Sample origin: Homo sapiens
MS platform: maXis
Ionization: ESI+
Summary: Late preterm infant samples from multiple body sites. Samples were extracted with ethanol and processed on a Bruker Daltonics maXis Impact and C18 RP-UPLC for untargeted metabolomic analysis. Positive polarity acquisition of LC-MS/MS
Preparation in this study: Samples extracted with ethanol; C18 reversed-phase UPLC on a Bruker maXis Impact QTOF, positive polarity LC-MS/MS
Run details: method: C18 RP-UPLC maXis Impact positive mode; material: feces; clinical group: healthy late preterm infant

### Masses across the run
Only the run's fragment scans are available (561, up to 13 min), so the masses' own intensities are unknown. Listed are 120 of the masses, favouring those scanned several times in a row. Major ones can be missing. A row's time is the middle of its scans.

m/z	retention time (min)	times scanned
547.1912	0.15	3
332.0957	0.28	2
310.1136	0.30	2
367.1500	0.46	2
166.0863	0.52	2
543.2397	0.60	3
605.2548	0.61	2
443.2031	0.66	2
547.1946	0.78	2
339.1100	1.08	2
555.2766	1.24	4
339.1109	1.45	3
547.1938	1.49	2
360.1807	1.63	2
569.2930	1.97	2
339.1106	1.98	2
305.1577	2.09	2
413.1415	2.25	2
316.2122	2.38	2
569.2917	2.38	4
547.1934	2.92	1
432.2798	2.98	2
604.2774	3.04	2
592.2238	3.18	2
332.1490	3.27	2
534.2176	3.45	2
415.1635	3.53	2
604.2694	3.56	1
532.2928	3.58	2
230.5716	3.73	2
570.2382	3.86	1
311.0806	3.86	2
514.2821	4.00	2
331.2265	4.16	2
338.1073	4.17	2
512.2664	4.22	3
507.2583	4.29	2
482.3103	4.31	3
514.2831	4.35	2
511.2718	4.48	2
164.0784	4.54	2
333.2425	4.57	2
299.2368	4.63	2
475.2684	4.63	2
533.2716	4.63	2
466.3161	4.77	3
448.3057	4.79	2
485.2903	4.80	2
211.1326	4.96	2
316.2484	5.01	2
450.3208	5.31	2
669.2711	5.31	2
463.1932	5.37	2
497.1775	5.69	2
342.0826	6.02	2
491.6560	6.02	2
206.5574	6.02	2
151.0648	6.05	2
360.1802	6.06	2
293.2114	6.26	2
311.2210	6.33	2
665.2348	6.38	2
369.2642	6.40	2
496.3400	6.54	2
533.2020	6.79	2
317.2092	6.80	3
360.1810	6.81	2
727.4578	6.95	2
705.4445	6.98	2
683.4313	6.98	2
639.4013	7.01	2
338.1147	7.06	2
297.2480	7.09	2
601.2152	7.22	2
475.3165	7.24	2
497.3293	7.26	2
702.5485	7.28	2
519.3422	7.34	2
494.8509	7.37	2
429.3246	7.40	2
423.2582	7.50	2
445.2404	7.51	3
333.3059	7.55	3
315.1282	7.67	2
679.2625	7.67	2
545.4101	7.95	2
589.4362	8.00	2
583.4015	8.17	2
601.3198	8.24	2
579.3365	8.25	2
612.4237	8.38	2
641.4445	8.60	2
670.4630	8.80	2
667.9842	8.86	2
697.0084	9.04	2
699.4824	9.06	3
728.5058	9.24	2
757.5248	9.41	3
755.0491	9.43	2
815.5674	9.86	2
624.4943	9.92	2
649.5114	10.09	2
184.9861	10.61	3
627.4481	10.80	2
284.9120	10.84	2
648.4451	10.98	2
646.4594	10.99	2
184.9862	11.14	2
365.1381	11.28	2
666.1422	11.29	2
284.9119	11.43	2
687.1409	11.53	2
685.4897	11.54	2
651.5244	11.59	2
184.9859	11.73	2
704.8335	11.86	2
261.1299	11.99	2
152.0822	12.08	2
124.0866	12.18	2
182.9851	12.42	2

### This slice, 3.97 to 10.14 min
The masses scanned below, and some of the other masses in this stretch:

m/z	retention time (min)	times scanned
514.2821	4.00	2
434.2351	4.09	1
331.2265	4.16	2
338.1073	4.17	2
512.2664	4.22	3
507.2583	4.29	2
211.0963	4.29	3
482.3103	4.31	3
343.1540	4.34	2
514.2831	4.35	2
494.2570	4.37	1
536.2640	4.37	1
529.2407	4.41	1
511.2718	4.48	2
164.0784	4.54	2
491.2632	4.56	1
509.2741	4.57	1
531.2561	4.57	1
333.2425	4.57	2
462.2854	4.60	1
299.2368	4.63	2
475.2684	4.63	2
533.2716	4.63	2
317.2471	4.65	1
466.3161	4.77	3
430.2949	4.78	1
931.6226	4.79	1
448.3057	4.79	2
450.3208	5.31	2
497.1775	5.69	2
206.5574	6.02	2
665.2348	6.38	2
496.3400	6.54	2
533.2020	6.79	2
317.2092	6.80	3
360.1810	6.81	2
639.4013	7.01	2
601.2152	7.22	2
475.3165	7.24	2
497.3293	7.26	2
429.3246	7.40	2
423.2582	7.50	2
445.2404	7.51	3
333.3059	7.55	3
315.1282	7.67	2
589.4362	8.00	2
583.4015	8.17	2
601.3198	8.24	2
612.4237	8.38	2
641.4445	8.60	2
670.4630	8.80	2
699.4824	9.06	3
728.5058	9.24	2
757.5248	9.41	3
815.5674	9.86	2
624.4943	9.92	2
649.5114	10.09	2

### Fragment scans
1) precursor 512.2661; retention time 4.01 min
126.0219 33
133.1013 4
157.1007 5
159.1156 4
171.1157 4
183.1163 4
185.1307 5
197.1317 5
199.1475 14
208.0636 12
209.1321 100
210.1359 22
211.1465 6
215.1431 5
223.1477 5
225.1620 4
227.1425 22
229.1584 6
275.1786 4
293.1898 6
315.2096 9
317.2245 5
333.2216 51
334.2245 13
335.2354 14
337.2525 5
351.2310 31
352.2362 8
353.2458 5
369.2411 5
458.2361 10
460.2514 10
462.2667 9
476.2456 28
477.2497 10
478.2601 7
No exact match. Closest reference: Taurocholic acid, CC(CCC(=O)NCCS(=O)(=O)O)C1CCC2C3C(O)CC4CC(O)CCC4(C)C3CC(O)C12C ([M+H-H2O]+ 498.2884), shifted by +13.9793 (+O -H2). 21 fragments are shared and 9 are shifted. That gives C26H42NO7S+. The formula is firmer than the structure.
Peak formulas, by exact mass:
  476.2456 C26H38NO5S+ (loss of 2 H2O)
  351.2310 C24H31O2+
  337.2525 C24H33O+
  333.2216 C24H29O+
  229.1584 C16H21O+
  227.1425 C16H19O+
  223.1477 C17H19+
  215.1431 C15H19O+
  209.1321 C16H17+
  208.0636 C7H14NO4S+
  199.1475 C15H19+
  197.1317 C15H17+
  183.1163 C14H15+
  171.1157 C13H15+
  159.1156 C12H15+
  157.1007 C12H13+
  133.1013 C10H13+
  126.0219 C2H8NO3S+

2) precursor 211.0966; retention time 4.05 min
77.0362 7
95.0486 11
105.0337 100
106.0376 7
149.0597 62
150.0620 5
[M+H]+ of C11H14O4, probably 2-(2-Hydroxyethoxy)ethyl benzoate, O=C(OCCOCCO)c1ccccc1. Confidence 0.75. Likely class: Benzene and substituted derivatives.
Peak formulas, by exact mass:
  149.0597 C9H9O2+ (piece *CCOC(=O)c1ccccc1)
  105.0337 C7H5O+ benzoyl
  95.0486 C6H7O+
Possible structures for C11H14O4 [M+H]+ (probability):
  2-(2-Hydroxyethoxy)ethyl benzoate, O=C(OCCOCCO)c1ccccc1: 0.75
  other: 0.25

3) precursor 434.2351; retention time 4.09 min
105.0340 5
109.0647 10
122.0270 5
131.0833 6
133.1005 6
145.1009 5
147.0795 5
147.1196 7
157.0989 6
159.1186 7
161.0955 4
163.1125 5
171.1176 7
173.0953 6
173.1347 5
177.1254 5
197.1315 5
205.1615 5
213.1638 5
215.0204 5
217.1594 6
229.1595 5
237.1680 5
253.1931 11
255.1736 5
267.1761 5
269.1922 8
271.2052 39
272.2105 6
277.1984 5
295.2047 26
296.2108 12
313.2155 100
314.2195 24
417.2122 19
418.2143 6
Best ion formula, uncertain: C24H36NO4S+. Confidence 0.89. Likely class: Steroids and steroid derivatives.
Peak formulas, by exact mass:
  313.2155 C21H29O2+
  295.2047 C21H27O+
  277.1984 C18H29S+
  271.2052 C19H27O+
  269.1922 C16H29OS+
  255.1736 C18H23O+
  213.1638 C16H21+
  205.1615 C11H25OS+
  197.1315 C15H17+
  173.1347 C10H21S+
  173.0953 C12H13O+
  161.0955 C11H13O+
  147.1196 C8H19S+
  147.0795 C10H11O+
  145.1009 C11H13+
  133.1005 C10H13+
  122.0270 C3H8NO2S+
  109.0647 C7H9O+
  105.0340 C7H5O+

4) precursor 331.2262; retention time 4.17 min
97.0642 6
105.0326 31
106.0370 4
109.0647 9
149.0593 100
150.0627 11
The ion is C21H31O3+. Confidence 0.98. Likely class: Steroids and steroid derivatives. This scan alone may not settle the call.
Peak formulas, by exact mass:
  149.0593 C9H9O2+
  109.0647 C7H9O+
  105.0326 C7H5O+
  97.0642 C6H9O+

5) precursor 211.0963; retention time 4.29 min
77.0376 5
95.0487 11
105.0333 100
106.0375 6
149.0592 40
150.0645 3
[M+H]+ of C11H14O4, probably 2-(2-Hydroxyethoxy)ethyl benzoate, O=C(OCCOCCO)c1ccccc1. Confidence 0.75. Likely class: Benzene and substituted derivatives.
Peak formulas, by exact mass:
  149.0592 C9H9O2+ (piece *CCOC(=O)c1ccccc1)
  105.0333 C7H5O+ benzoyl
  95.0487 C6H7O+
  77.0376 C6H5+ phenyl
Possible structures for C11H14O4 [M+H]+ (probability):
  2-(2-Hydroxyethoxy)ethyl benzoate, O=C(OCCOCCO)c1ccccc1: 0.75
  other: 0.25

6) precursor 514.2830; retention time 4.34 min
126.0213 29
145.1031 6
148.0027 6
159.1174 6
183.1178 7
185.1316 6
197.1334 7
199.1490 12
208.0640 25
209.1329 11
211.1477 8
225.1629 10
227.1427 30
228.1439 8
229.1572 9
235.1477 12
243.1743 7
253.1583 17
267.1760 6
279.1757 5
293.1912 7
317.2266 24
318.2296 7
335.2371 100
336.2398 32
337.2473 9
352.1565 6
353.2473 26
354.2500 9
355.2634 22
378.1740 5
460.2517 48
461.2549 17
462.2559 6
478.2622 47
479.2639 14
Tentatively 7-oxo-taurodeoxycholate, CC(CCC(=O)NCCS(=O)(=O)O)C1CCC2C3C(=O)CC4CC(O)CCC4(C)C3CC(O)C12C (C26H43NO7S, [M+H]+). Confidence 0.69. Likely class: Steroids and steroid derivatives.
Peak formulas, by exact mass:
  478.2622 C26H40NO5S+ (loss of 2 H2O)
  460.2517 C26H38NO4S+ (loss of 3 H2O)
  355.2634 C24H35O2+
  353.2473 C24H33O2+
  352.1565 C18H26NO4S+
  335.2371 C24H31O+
  317.2266 C24H29+
  253.1583 C18H21O+
  243.1743 C17H23O+
  235.1477 C18H19+
  227.1427 C16H19O+
  225.1629 C17H21+
  211.1477 C16H19+
  209.1329 C16H17+
  208.0640 C7H14NO4S+
  185.1316 C14H17+
  159.1174 C12H15+
  126.0213 C2H8NO3S+
Possible structures for C26H43NO7S [M+H]+ (probability):
  7-oxo-taurodeoxycholate, CC(CCC(=O)NCCS(=O)(=O)O)C1CCC2C3C(=O)CC4CC(O)CCC4(C)C3CC(O)C12C: 0.69
  other: 0.31

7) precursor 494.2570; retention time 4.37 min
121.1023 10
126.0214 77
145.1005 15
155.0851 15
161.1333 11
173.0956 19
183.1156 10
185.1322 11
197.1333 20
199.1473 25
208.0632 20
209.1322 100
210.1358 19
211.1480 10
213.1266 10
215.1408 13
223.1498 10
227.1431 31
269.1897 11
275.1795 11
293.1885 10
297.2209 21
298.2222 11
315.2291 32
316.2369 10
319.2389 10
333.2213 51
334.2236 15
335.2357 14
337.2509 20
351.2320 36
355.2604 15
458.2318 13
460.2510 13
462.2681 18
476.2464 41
The ion is C26H40NO6S+. Confidence 0.97. Likely class: Steroids and steroid derivatives.
Peak formulas, by exact mass:
  476.2464 C26H38NO5S+ (loss of H2O)
  351.2320 C24H31O2+
  337.2509 C24H33O+
  335.2357 C24H31O+
  333.2213 C24H29O+
  297.2209 C21H29O+
  293.1885 C21H25O+
  269.1897 C19H25O+
  227.1431 C16H19O+
  213.1266 C15H17O+
  211.1480 C16H19+
  209.1322 C16H17+
  208.0632 C7H14NO4S+
  199.1473 C15H19+
  185.1322 C14H17+
  183.1156 C14H15+
  173.0956 C12H13O+
  155.0851 C12H11+
  145.1005 C11H13+
  126.0214 C2H8NO3S+
Possible structures (probability):
  CC(CCC(=O)NCCS(=O)(=O)O)C1CCC2C3C(O)CC4=CC(=O)CCC4(C)C3CC(O)C12C as [M+H-H2O]+ (in silico): 0.12
  CC(CCC(=O)NCCS(=O)(=O)O)C1CCC2C3C=CC4=CC(=O)CCC4(C)C3CC(O)C12C as [M+H]+ (in silico): 0.09
  other: 0.79

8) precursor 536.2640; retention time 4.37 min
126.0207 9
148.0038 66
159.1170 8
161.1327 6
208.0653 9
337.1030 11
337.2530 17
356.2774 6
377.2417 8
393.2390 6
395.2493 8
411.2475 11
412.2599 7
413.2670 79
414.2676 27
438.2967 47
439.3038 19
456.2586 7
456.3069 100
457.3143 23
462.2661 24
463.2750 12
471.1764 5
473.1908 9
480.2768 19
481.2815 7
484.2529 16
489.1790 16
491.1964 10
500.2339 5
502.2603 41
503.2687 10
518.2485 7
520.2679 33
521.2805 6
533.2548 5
Appears at about the same time as scan 6, and together they fit one molecule, C26H43NO7S, as [M+H]+ there and [M+Na]+ here. That would make the ion C26H43NNaO7S+.
Peak formulas, by exact mass:
  462.2661 C26H40NO4S+
  456.3069 C26H43NNaO4+ (loss of SO3)
  439.3038 C25H43O6+ (loss of CNNaOS)
  438.2967 C26H41NNaO3+ (loss of H2O4S)
  413.2670 C24H38NaO4+
  356.2774 C18H39NNaO4+
  161.1327 C12H17+
  159.1170 C12H15+
  148.0038 C2H7NNaO3S+
Possible structures for C26H43NO7S [M+Na]+ (probability):
  7-oxo-taurodeoxycholate, CC(CCC(=O)NCCS(=O)(=O)O)C1CCC2C3C(=O)CC4CC(O)CCC4(C)C3CC(O)C12C: 0.17
  CC(C=CC(=O)NCCS(=O)(=O)O)C1CCC2C3C(O)C(O)C4CC(O)CCC4(C)C3CCC12C: 0.09
  Sulfoglycolithocholic acid, CC(CCC(=O)NCC(=O)O)C1CCC2C3CCC4CC(OS(=O)(=O)O)CCC4(C)C3CCC12C: 0.05
  other: 0.69

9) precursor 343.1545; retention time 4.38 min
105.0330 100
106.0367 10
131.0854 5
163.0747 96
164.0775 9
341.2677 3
Tentatively Di(propylene glycol) dibenzoate, CC(COCC(C)OC(=O)c1ccccc1)OC(=O)c1ccccc1 (C20H22O5, [M+H]+). Confidence 0.61. Likely class: Benzene and substituted derivatives.
Peak formulas, by exact mass:
  163.0747 C10H11O2+
  131.0854 C10H11+
  105.0330 C7H5O+
Possible structures for C20H22O5 [M+H]+ (probability):
  Di(propylene glycol) dibenzoate, CC(COCC(C)OC(=O)c1ccccc1)OC(=O)c1ccccc1: 0.61
  2-(2-benzoyloxypropoxy)propyl benzoate, CC(COC(=O)c1ccccc1)OCC(C)OC(=O)c1ccccc1: 0.11
  3-(3-benzoyloxypropoxy)propyl benzoate, O=C(OCCCOCCCOC(=O)c1ccccc1)c1ccccc1: 0.10
  2-(1-benzoyloxypropan-2-yloxy)propyl benzoate, CC(COC(=O)c1ccccc1)OC(C)COC(=O)c1ccccc1: 0.09
  other: 0.09

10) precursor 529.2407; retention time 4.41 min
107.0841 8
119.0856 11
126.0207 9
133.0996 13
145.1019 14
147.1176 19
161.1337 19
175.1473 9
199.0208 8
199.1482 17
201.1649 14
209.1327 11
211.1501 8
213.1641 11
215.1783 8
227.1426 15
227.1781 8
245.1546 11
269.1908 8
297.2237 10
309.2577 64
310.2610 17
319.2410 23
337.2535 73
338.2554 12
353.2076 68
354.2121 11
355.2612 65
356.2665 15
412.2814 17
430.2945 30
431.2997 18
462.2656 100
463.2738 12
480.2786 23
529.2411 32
Best ion formula, uncertain: C27H38NaO9+.

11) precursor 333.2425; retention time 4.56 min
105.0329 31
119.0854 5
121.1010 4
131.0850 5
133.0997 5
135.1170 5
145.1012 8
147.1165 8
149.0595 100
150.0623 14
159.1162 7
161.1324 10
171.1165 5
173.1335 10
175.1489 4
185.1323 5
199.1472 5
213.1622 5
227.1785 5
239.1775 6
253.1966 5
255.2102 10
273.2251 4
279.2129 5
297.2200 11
Best ion formula, uncertain: C21H33O3+. Confidence 0.71.
Peak formulas, by exact mass:
  297.2200 C21H29O+ (loss of 2 H2O)
  255.2102 C19H27+ (loss of C2H6O3)
  227.1785 C17H23+
  199.1472 C15H19+
  185.1323 C14H17+
  171.1165 C13H15+
  161.1324 C12H17+
  159.1162 C12H15+
  149.0595 C9H9O2+
  147.1165 C11H15+
  145.1012 C11H13+
  135.1170 C10H15+
  131.0850 C10H11+
  121.1010 C9H13+
  119.0854 C9H11+
  105.0329 C7H5O+

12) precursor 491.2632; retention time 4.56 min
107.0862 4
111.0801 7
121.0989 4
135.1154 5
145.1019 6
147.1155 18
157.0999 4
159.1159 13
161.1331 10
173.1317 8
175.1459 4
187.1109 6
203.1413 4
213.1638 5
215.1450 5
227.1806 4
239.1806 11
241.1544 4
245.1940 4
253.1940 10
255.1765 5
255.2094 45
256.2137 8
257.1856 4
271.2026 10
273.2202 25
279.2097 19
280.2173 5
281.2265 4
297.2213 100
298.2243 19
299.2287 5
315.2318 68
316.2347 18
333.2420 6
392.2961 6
The ion is C27H39O8+. Confidence 0.94. Likely class: Steroids and steroid derivatives.
Peak formulas, by exact mass:
  333.2420 C21H33O3+
  315.2318 C21H31O2+
  297.2213 C21H29O+
  279.2097 C21H27+
  273.2202 C19H29O+
  255.2094 C19H27+
  253.1940 C19H25+
  213.1638 C16H21+
  187.1109 C13H15O+
  173.1317 C13H17+
  161.1331 C12H17+
  159.1159 C12H15+
  157.0999 C12H13+
  145.1019 C11H13+
  111.0801 C7H11O+

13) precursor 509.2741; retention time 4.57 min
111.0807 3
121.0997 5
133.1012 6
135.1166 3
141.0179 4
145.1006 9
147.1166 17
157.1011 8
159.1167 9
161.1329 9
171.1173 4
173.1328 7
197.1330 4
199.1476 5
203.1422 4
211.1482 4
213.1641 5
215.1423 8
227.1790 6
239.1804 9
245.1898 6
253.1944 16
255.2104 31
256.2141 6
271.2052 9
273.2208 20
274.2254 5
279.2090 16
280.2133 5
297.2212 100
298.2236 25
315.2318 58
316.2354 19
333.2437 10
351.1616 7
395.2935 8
C27H41O9+; most likely C27H40O9 as [M+H]+. No structure assigned. Another ion of the same compound would help confirm this. Confidence 0.92.
Peak formulas, by exact mass:
  315.2318 C21H31O2+
  297.2212 C21H29O+
  273.2208 C19H29O+
  271.2052 C19H27O+
  255.2104 C19H27+
  253.1944 C19H25+
  245.1898 C17H25O+
  227.1790 C17H23+
  215.1423 C15H19O+
  213.1641 C16H21+
  211.1482 C16H19+
  203.1422 C14H19O+
  199.1476 C15H19+
  197.1330 C15H17+
  173.1328 C13H17+
  171.1173 C13H15+
  161.1329 C12H17+
  159.1167 C12H15+
  157.1011 C12H13+
  147.1166 C11H15+
  145.1006 C11H13+
  133.1012 C10H13+

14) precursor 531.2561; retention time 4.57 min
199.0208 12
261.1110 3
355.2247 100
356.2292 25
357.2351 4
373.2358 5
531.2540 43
Elutes with scan 13, and the two masses fit one molecule, C27H40O9, as [M+H]+ there and [M+Na]+ here. So this ion is probably C27H40NaO9+.
Peak formulas, by exact mass:
  531.2540 precursor
  355.2247 C21H32NaO3+
  199.0208 C6H8NaO6+
Possible structures for C27H40O9 [M+Na]+ (probability):
  CC12CCC(O)CC1=CCC1C2CCC2(C)C(C(=O)COC3OC(C(=O)O)C(O)C(O)C3O)CCC12: 0.10
  other: 0.90

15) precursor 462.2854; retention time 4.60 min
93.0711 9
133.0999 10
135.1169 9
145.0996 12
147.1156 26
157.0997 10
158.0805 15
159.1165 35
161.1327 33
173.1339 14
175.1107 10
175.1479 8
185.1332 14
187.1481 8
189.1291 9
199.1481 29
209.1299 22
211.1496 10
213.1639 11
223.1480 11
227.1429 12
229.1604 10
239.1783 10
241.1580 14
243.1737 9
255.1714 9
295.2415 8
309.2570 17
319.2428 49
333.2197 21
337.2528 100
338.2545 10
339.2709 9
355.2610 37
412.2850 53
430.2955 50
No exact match. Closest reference: glycohyocholic acid, CC(CCC(=O)NCC(=O)O)C1CCC2C3C(O)C(O)C4CC(O)CCC4(C)C3CCC12C ([M+H-H2O]+ 448.3057), shifted by +13.9793 (+O -H2). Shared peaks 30, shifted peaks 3. Ion formula C26H40NO6+. Suggests CH2 oxidized to a carbonyl. The scaffold is a hypothesis.
Peak formulas, by exact mass:
  337.2528 C24H33O+
  333.2197 C24H29O+
  319.2428 C24H31+
  309.2570 C23H33+
  243.1737 C17H23O+
  241.1580 C17H21O+
  227.1429 C16H19O+
  223.1480 C17H19+
  213.1639 C16H21+
  199.1481 C15H19+
  187.1481 C14H19+
  175.1479 C13H19+
  175.1107 C12H15O+
  161.1327 C12H17+
  159.1165 C12H15+
  158.0805 C7H12NO3+
  147.1156 C11H15+
  135.1169 C10H15+

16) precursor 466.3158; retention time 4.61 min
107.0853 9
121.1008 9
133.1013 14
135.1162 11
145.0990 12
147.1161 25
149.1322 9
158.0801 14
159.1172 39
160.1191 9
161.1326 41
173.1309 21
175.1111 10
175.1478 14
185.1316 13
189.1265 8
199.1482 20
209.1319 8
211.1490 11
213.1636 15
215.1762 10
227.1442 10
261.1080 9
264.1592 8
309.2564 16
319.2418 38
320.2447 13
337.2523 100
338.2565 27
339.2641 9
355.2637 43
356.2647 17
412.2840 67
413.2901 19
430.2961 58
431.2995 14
glycohyocholic acid, C26H43NO6, [M+H]+, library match (level 2). SMILES CC(CCC(=O)NCC(=O)O)C1CCC2C3C(O)C(O)C4CC(O)CCC4(C)C3CCC12C. (Lipids and lipid-like molecules > Steroids and steroid derivatives).
Peak formulas, by exact mass:
  430.2961 C26H40NO4+ (loss of 2 H2O)
  412.2840 C26H38NO3+ (loss of 3 H2O)
  355.2637 C24H35O2+
  337.2523 C24H33O+
  319.2418 C24H31+
  309.2564 C23H33+
  213.1636 C16H21+
  209.1319 C16H17+
  199.1482 C15H19+
  189.1265 C13H17O+
  185.1316 C14H17+
  175.1478 C13H19+
  175.1111 C12H15O+
  161.1326 C12H17+
  159.1172 C12H15+
  158.0801 C7H12NO3+ (piece *C(C)CCC(=O)NCC(=O)O)
  149.1322 C11H17+
  147.1161 C11H15+
  135.1162 C10H15+
  133.1013 C10H13+
  121.1008 C9H13+

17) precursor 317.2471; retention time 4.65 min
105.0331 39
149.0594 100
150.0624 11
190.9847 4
The ion is C21H33O2+. This scan alone may not settle the call. Confidence 0.95.
Peak formulas, by exact mass:
  149.0594 C9H9O2+
  105.0331 C7H5O+

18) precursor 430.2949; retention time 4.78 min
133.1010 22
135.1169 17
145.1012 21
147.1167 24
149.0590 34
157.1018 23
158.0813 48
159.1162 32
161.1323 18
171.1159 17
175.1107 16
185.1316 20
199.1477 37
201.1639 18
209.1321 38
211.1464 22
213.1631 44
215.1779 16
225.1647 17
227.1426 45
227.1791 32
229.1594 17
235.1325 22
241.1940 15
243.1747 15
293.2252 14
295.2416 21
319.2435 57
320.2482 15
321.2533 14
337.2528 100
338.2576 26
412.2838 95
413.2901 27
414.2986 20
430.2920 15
Comes out with scan 16, and together they fit one molecule, C26H43NO6, as [M+H]+ there and [M+H-2H2O]+ here. So this ion is probably C26H40NO4+.
Peak formulas, by exact mass:
  430.2920 precursor
  412.2838 C26H38NO3+ (loss of H2O)
  337.2528 C24H33O+ (loss of C2H7NO3)
  295.2416 C22H31+
  293.2252 C22H29+
  243.1747 C17H23O+
  241.1940 C18H25+
  235.1325 C14H19O3+
  227.1791 C17H23+
  227.1426 C16H19O+
  213.1631 C16H21+
  209.1321 C16H17+
  201.1639 C15H21+
  199.1477 C15H19+
  185.1316 C14H17+
  175.1107 C12H15O+
  171.1159 C13H15+
  161.1323 C12H17+
  159.1162 C12H15+
  158.0813 C7H12NO3+
  157.1018 C12H13+
  149.0590 C9H9O2+
  147.1167 C11H15+
  145.1012 C11H13+
  135.1169 C10H15+
  133.1010 C10H13+

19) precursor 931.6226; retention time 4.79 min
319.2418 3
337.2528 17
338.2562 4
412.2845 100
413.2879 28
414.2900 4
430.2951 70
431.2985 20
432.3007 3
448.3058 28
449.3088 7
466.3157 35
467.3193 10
Appears at about the same time as scan 16, and together they fit one molecule, C26H43NO6, as [M+H]+ there and [2M+H]+ here. So this ion is probably C52H87N2O12+.
Peak formulas, by exact mass:
  466.3157 C26H44NO6+
  448.3058 C26H42NO5+
  430.2951 C26H40NO4+
  412.2845 C26H38NO3+
  337.2528 C24H33O+

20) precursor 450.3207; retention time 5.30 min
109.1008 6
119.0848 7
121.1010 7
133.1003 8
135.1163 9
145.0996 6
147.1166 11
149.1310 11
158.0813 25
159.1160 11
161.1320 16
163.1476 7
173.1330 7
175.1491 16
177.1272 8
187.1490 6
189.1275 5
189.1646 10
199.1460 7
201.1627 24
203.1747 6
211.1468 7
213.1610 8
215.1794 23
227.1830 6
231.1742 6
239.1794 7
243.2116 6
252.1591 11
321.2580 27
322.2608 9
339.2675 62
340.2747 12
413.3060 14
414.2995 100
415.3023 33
C26H43NO5, seen as [M+H]+. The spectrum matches glycodeoxycholic acid, CC(CCC(=O)NCC(=O)O)C1CCC2C3CCC4CC(O)CCC4(C)C3CC(O)C12C (MSI level 2). Could also be Glycoursodeoxycholic acid (CC(CCC(=O)NCC(=O)O)C1CCC2C3C(O)CC4CC(O)CCC4(C)C3CCC12C). Belongs to Steroids and steroid derivatives.
Peak formulas, by exact mass:
  414.2995 C26H40NO3+ (loss of 2 H2O)
  340.2747 C24H36O+•
  339.2675 C24H35O+
  321.2580 C24H33+
  252.1591 C14H22NO3+
  239.1794 C18H23+
  231.1742 C16H23O+
  215.1794 C16H23+
  201.1627 C15H21+
  177.1272 C12H17O+
  173.1330 C13H17+
  161.1320 C12H17+
  159.1160 C12H15+
  158.0813 C7H12NO3+
  147.1166 C11H15+
  135.1163 C10H15+
  133.1003 C10H13+
  121.1010 C9H13+
  119.0848 C9H11+
  109.1008 C8H13+

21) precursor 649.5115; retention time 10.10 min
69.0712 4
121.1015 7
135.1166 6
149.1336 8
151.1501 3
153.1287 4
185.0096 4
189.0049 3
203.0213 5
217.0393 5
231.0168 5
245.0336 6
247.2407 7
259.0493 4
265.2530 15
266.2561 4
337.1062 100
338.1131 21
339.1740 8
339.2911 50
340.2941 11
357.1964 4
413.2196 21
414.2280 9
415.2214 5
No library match. Formula: undetermined. Small ions: 135.1166 C10H15+, 121.1015 C9H13+.

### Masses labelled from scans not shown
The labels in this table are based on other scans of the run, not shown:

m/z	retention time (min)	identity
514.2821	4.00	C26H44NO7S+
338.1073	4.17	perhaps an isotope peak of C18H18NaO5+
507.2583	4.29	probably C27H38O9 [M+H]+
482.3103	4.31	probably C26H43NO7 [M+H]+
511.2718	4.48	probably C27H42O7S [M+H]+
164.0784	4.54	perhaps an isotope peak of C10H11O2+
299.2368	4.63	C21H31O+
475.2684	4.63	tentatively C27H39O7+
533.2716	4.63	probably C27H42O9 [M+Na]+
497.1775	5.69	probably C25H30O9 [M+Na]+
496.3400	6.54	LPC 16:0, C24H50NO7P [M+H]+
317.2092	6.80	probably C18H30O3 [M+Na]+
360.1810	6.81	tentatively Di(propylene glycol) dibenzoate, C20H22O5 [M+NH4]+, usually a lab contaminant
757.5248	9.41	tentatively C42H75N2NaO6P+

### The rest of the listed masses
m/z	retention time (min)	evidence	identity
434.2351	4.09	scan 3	tentatively C24H36NO4S+
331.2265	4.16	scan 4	probably C21H31O3+
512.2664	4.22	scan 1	C26H42NO7S+
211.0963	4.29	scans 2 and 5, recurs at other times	likely 2-(2-Hydroxyethoxy)ethyl benzoate, C11H14O4 [M+H]+, usually a lab contaminant (perhaps background, or a peak's tail)
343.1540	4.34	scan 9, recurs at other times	tentatively Di(propylene glycol) dibenzoate, C20H22O5 [M+H]+, usually a lab contaminant (perhaps background, or a peak's tail)
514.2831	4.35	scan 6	tentatively 7-oxo-taurodeoxycholate, C26H43NO7S [M+H]+
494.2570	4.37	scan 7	C26H40NO6S+
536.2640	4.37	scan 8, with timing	probably [M+Na]+ of the molecule that gives 514.2831 (tentatively 7-oxo-taurodeoxycholate)
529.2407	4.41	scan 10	tentatively C27H38NaO9+
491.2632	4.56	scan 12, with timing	probably [M+H-H2O]+ of the molecule that gives 509.2741 (C27H40O9)
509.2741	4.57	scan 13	probably C27H40O9 [M+H]+
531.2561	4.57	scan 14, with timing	probably [M+Na]+ of the molecule that gives 509.2741 (C27H40O9)
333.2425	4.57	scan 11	tentatively C21H33O3+
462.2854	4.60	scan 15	C26H40NO6+
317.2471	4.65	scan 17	probably C21H33O2+
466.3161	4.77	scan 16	putatively glycohyocholic acid, C26H43NO6 [M+H]+
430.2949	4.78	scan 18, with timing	probably [M+H-2H2O]+ of the molecule that gives 466.3161 (putatively glycohyocholic acid)
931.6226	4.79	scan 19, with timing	probably [2M+H]+ of the molecule that gives 466.3161 (putatively glycohyocholic acid)
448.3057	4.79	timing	probably [M+H-H2O]+ of the molecule that gives 466.3161 (putatively glycohyocholic acid)
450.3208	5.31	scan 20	putatively glycodeoxycholic acid or an isomer, C26H43NO5 [M+H]+
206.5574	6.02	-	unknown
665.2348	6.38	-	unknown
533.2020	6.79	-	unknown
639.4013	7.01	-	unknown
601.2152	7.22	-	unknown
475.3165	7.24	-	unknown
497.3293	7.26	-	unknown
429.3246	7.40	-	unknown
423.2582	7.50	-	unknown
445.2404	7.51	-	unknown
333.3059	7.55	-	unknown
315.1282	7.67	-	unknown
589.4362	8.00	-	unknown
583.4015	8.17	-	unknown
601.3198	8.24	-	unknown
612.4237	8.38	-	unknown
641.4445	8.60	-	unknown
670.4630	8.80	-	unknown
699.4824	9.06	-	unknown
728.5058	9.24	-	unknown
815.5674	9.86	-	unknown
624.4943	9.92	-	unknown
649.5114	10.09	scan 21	unknown

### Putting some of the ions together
- At 4.35 min, 2 masses probably come from one molecule, tentatively 7-oxo-taurodeoxycholate (C26H43NO7S): 514.2831 [M+H]+ and 536.2640 [M+Na]+.
- At 4.57 min, 3 masses probably come from one molecule, C27H40O9: 509.2741 [M+H]+, 531.2561 [M+Na]+ and 491.2632 [M+H-H2O]+.
- At 4.77 min, 4 masses probably come from one molecule, putatively glycohyocholic acid (C26H43NO6): 466.3161 [M+H]+, 448.3057 [M+H-H2O]+, 430.2949 [M+H-2H2O]+ and 931.6226 [2M+H]+.